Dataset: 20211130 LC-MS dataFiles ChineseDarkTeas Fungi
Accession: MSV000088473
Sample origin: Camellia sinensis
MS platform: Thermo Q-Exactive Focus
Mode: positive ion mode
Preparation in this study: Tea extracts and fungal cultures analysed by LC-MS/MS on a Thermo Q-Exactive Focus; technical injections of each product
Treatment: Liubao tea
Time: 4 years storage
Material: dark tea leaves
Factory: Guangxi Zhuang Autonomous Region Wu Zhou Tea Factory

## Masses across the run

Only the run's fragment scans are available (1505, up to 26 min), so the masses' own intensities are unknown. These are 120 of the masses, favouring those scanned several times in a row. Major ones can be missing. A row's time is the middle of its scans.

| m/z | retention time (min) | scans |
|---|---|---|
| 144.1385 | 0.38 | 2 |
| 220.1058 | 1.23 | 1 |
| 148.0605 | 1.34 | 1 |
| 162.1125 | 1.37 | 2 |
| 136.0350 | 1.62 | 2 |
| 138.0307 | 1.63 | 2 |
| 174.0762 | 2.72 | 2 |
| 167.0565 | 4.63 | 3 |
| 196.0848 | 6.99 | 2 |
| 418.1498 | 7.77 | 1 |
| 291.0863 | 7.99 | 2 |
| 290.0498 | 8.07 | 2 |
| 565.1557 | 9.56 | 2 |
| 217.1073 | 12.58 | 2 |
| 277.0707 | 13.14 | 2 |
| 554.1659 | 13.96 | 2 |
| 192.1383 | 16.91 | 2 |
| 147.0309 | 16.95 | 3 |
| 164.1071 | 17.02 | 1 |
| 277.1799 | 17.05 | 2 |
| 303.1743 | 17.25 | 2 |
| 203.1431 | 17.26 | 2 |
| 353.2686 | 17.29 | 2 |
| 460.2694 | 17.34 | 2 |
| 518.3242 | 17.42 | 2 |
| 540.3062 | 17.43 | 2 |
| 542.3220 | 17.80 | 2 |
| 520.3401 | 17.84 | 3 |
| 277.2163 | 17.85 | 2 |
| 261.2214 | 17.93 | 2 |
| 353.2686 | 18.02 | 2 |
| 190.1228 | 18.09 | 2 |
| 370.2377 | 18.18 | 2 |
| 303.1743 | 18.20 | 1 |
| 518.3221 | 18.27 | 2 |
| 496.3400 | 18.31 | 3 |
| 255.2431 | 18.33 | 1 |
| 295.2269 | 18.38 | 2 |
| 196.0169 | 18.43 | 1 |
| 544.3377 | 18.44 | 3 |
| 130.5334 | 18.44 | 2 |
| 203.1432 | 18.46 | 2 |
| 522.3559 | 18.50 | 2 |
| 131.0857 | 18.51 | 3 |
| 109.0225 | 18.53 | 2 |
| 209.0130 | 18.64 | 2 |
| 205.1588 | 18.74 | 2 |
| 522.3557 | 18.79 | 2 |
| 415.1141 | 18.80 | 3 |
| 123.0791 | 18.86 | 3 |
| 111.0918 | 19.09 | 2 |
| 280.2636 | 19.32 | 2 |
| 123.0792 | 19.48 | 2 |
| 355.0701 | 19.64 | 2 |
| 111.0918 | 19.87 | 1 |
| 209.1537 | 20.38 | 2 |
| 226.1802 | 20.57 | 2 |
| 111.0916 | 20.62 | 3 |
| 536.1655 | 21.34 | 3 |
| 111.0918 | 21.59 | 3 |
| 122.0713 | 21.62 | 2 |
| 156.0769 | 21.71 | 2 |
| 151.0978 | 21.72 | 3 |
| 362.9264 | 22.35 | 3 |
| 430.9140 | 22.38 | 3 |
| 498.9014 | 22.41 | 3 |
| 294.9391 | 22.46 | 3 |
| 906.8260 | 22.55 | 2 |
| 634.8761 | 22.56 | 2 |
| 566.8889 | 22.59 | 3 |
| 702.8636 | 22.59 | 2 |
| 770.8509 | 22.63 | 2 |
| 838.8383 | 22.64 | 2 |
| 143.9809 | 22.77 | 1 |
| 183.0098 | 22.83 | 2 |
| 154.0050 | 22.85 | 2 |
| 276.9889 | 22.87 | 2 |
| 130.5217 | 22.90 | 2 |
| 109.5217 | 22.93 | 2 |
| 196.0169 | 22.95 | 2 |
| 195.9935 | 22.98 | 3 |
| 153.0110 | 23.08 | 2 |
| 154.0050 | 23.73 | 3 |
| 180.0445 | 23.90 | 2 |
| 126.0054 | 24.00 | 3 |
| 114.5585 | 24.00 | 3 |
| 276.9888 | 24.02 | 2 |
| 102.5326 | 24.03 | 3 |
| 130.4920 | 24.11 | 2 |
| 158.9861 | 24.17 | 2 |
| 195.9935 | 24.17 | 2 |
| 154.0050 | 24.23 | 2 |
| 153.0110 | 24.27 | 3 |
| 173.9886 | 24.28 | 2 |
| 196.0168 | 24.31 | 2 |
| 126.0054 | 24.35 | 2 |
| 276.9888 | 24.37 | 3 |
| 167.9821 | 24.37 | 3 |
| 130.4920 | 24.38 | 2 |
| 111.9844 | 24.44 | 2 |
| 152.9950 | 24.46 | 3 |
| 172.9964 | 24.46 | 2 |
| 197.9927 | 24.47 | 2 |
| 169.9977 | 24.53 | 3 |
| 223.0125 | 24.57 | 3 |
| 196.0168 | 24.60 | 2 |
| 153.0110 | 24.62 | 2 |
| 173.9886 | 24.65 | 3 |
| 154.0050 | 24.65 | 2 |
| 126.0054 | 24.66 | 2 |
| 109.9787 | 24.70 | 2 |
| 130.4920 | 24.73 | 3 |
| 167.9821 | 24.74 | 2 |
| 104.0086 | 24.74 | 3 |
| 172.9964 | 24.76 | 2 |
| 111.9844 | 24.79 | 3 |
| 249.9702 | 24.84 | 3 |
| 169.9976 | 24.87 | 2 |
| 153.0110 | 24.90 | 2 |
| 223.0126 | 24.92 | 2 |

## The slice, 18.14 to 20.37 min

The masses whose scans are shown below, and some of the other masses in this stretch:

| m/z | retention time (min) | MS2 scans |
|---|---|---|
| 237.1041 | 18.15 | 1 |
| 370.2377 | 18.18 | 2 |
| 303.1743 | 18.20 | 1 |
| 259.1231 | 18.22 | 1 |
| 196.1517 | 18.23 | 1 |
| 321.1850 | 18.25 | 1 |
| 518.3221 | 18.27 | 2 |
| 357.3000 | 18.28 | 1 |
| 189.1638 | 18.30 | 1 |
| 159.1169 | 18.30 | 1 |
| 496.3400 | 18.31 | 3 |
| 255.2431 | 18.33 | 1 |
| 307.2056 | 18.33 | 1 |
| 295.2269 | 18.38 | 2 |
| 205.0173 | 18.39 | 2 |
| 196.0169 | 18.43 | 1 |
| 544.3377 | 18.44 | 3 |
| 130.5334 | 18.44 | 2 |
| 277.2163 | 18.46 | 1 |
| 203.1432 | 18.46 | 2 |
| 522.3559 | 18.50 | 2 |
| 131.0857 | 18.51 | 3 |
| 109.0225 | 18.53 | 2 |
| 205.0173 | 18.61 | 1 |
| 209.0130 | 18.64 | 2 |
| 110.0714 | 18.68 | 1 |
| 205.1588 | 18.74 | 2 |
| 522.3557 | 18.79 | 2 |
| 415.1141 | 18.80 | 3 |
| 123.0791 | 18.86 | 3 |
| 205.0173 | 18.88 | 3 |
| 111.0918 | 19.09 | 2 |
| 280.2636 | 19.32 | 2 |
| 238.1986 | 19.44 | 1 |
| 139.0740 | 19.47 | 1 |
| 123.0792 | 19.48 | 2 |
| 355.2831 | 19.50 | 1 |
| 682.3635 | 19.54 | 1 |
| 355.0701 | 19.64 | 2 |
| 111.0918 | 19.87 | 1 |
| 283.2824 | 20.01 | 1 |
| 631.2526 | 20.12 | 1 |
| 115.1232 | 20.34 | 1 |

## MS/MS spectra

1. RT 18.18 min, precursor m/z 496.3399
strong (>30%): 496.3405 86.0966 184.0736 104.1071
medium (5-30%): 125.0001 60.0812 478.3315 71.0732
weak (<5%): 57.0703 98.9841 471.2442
lysophosphatidylcholine; LPC 16:0; C24H50NO7P; [M+H]+.
Peaks: 57.0703 C4H9+; 60.0812 C3H10N+; 86.0966 C5H12N+; 104.1071 C5H14NO+; 125.0001 C2H6O4P+; 184.0736 C5H15NO4P+; 496.3405 C24H51NO7P+ (precursor)

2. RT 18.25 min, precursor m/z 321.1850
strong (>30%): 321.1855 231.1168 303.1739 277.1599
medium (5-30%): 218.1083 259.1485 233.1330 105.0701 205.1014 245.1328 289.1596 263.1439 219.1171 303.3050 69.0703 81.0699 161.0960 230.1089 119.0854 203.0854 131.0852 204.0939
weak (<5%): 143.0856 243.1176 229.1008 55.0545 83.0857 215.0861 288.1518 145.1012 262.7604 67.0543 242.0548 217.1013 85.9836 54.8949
Ion formula probably C22H25O2+.
Peaks: 55.0545 C4H7+; 67.0543 C5H7+; 69.0703 C5H9+; 81.0699 C6H9+; 83.0857 C6H11+; 105.0701 C8H9+; 119.0854 C9H11+; 131.0852 C10H11+; 143.0856 C11H11+; 145.1012 C11H13+; 161.0960 C11H13O+; 203.0854 C16H11+; 204.0939 C16H12+•; 205.1014 C16H13+; 217.1013 C17H13+; 219.1171 C17H15+; 230.1089 C18H14+•; 231.1168 C18H15+; 233.1330 C18H17+; 243.1176 C19H15+; 245.1328 C19H17+; 259.1485 C20H19+; 263.1439 C19H19O+; 277.1599 C20H21O+; 288.1518 C21H20O+•; 289.1596 C21H21O+; 303.1739 C22H23O+; 321.1855 C22H25O2+ (precursor)

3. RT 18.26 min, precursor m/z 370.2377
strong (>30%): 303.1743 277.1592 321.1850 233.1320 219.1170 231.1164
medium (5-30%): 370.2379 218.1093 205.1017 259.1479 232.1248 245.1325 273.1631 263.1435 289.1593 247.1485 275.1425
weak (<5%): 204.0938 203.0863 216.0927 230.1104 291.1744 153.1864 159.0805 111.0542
Likely formula C23H28O3 ([M+NH4]+, ion C23H32NO3+).
Peaks: 203.0863 C16H11+; 259.1479 C20H19+; 275.1425 C20H19O+; 277.1592 C20H21O+; 289.1593 C21H21O+; 291.1744 C21H23O+; 303.1743 C22H23O+; 321.1850 C22H25O2+; 370.2379 C23H32NO3+ (precursor)

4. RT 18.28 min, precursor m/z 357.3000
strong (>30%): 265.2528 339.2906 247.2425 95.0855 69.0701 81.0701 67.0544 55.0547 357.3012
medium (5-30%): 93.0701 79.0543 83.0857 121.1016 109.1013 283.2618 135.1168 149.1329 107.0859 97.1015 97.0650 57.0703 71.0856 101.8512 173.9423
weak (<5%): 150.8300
The ion is C21H41O4+. Class: Glycerolipids.
Peaks: 55.0547 C4H7+; 57.0703 C4H9+; 67.0544 C5H7+; 69.0701 C5H9+; 71.0856 C5H11+; 79.0543 C6H7+; 81.0701 C6H9+; 83.0857 C6H11+; 93.0701 C7H9+; 95.0855 C7H11+; 97.0650 C6H9O+; 97.1015 C7H13+; 107.0859 C8H11+; 109.1013 C8H13+; 121.1016 C9H13+; 135.1168 C10H15+; 149.1329 C11H17+; 247.2425 C18H31+; 265.2528 C18H33O+; 339.2906 C21H39O3+; 357.3012 C21H41O4+ (precursor)

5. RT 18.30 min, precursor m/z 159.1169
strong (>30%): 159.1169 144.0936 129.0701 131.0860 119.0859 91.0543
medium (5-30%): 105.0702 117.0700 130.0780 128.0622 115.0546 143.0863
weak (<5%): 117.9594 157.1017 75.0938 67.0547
The ion is C12H15+.
Peaks: 91.0543 C7H7+; 105.0702 C8H9+; 115.0546 C9H7+; 117.0700 C9H9+; 119.0859 C9H11+; 129.0701 C10H9+; 130.0780 C10H10+•; 131.0860 C10H11+; 143.0863 C11H11+; 144.0936 C11H12+•; 159.1169 C12H15+ (precursor)

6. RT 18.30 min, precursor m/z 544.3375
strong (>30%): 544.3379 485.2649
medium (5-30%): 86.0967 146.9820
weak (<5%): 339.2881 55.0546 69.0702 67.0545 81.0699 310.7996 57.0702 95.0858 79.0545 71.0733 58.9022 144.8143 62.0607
Likely formula C26H52NO7P ([M+Na]+, ion C26H52NNaO7P+).
Peaks: 55.0546 C4H7+; 57.0702 C4H9+; 67.0545 C5H7+; 69.0702 C5H9+; 79.0545 C6H7+; 81.0699 C6H9+; 86.0967 C5H12N+; 95.0858 C7H11+; 146.9820 C2H5NaO4P+; 339.2881 C19H40NaO3+; 485.2649 C23H43NaO7P+; 544.3379 C26H52NNaO7P+ (precursor)

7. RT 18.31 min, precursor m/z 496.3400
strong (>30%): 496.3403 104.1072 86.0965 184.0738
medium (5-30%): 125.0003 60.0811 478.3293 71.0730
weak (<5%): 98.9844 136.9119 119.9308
Level 3: LPC 16:0 | C24H50NO7P | [M+H]+.
Peaks: 60.0811 C3H10N+; 86.0965 C5H12N+; 98.9844 H4O4P+; 104.1072 C5H14NO+; 125.0003 C2H6O4P+; 184.0738 C5H15NO4P+; 478.3293 C24H49NO6P+; 496.3403 C24H51NO7P+ (precursor)

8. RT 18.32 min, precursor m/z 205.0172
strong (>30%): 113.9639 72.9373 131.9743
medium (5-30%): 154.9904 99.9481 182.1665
Reads as inorganic or metal-containing ion.

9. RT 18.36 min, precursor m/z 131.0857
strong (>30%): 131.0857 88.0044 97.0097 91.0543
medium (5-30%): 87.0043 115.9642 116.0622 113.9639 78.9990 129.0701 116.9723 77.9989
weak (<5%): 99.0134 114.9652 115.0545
Ion formula probably C10H11+. Much of the strong signal is not assigned to this ion.

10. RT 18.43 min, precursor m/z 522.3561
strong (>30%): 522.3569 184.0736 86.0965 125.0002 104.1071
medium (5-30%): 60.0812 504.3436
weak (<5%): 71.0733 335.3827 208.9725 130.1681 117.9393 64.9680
Appears at about the same time as scan 6, and the two masses fit one molecule, C26H52NO7P, as [M+Na]+ there and [M+H]+ here. lysophosphatidylcholine; LPC 18:1; C26H52NO7P; [M+H]+.
Peaks: 60.0812 C3H10N+; 86.0965 C5H12N+; 104.1071 C5H14NO+; 125.0002 C2H6O4P+; 184.0736 C5H15NO4P+; 522.3569 C26H53NO7P+ (precursor)

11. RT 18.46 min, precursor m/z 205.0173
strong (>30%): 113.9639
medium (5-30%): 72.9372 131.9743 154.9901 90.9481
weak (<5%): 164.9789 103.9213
Reads as inorganic or metal-containing ion.

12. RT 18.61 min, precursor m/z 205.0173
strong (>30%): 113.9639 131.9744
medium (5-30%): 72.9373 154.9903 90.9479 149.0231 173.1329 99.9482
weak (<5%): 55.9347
Reads as inorganic or metal-containing ion.

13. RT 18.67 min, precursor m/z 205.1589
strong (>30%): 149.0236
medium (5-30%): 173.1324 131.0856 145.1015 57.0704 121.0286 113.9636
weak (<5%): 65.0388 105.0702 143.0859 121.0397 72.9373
The ion is C14H21O+. A better scan would help confirm this. Much of the strong signal is not assigned to this ion.

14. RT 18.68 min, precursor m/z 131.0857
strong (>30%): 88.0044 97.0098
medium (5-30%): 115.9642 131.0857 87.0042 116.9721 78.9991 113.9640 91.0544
Ion formula probably C10H11+. Much of the strong signal is not assigned to this ion.

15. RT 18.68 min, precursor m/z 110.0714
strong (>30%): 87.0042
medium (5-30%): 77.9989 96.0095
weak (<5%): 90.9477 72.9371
Ion formula probably C5H8N3+. A better scan would help confirm this. Much of the strong signal is not assigned to this ion.

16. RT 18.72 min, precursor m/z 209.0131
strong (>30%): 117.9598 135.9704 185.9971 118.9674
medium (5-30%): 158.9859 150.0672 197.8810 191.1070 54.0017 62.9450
Reads as inorganic or metal-containing ion.

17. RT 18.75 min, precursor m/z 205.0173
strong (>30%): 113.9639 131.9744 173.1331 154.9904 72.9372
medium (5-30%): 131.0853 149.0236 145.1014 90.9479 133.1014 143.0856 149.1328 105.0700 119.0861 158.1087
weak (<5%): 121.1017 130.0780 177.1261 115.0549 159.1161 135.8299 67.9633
Reads as inorganic or metal-containing ion.

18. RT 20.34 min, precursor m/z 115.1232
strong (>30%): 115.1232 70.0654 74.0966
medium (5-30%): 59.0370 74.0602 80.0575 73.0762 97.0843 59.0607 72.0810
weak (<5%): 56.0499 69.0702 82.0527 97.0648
The ion is C6H15N2+. Class: Organonitrogen compounds.
Peaks: 56.0499 C3H6N+; 59.0607 C2H7N2+; 69.0702 C5H9+; 70.0654 C4H8N+; 72.0810 C4H10N+; 73.0762 C3H9N2+; 74.0966 C4H12N+; 115.1232 C6H15N2+ (precursor)

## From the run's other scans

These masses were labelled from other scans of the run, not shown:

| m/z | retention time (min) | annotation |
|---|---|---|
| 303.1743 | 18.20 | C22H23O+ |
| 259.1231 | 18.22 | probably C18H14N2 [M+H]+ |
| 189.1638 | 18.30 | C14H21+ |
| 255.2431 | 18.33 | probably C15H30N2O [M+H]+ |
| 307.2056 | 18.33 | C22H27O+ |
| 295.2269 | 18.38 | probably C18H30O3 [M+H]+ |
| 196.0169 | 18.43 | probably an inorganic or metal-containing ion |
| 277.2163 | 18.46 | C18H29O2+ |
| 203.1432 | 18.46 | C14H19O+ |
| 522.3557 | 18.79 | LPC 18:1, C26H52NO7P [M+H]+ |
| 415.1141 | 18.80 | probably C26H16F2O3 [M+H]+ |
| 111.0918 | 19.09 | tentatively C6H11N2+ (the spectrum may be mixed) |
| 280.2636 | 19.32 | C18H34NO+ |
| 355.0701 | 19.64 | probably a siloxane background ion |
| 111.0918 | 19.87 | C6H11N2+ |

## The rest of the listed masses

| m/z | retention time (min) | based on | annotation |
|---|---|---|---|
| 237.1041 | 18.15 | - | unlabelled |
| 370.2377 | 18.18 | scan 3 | probably C23H28O3 [M+NH4]+ |
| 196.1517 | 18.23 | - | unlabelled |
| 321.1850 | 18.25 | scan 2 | tentatively C22H25O2+ |
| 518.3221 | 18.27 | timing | probably [M+Na]+ of the molecule that gives 496.3400 (LPC 16:0) |
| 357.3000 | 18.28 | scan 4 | C21H41O4+ |
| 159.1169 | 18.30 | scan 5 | C12H15+ |
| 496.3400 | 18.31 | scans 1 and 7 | LPC 16:0, C24H50NO7P [M+H]+ |
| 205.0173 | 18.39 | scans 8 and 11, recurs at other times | probably an inorganic or metal-containing ion (perhaps background, or a peak's tail) |
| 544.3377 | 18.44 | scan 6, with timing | probably [M+Na]+ of the molecule that gives 522.3559 (LPC 18:1) |
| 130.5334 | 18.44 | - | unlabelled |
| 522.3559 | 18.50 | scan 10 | LPC 18:1, C26H52NO7P [M+H]+ |
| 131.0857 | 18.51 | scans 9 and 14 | tentatively C10H11+ (the spectrum may be mixed) |
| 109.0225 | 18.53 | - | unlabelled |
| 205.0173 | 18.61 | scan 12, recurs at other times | probably an inorganic or metal-containing ion (perhaps background, or a peak's tail) |
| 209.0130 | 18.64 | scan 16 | probably an inorganic or metal-containing ion |
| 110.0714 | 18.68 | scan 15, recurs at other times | tentatively C5H8N3+ (the spectrum may be mixed) (perhaps background, or a peak's tail) |
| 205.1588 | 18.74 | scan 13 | probably C14H21O+ (the spectrum may be mixed) |
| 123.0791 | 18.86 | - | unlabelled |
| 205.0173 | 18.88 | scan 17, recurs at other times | probably an inorganic or metal-containing ion (perhaps background, or a peak's tail) |
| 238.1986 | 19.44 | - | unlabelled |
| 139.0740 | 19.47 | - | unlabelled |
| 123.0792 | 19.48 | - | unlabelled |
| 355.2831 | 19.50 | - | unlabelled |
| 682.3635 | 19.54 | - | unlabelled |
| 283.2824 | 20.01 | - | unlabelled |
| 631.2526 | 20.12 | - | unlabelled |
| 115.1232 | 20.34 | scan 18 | C6H15N2+ |

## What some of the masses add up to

- At 18.31 min, 2 masses probably come from one molecule, LPC 16:0 (C24H50NO7P): 496.3400 [M+H]+ and 518.3221 [M+Na]+.
- At 18.50 min, 2 masses probably come from one molecule, LPC 18:1 (C26H52NO7P): 522.3559 [M+H]+ and 544.3377 [M+Na]+.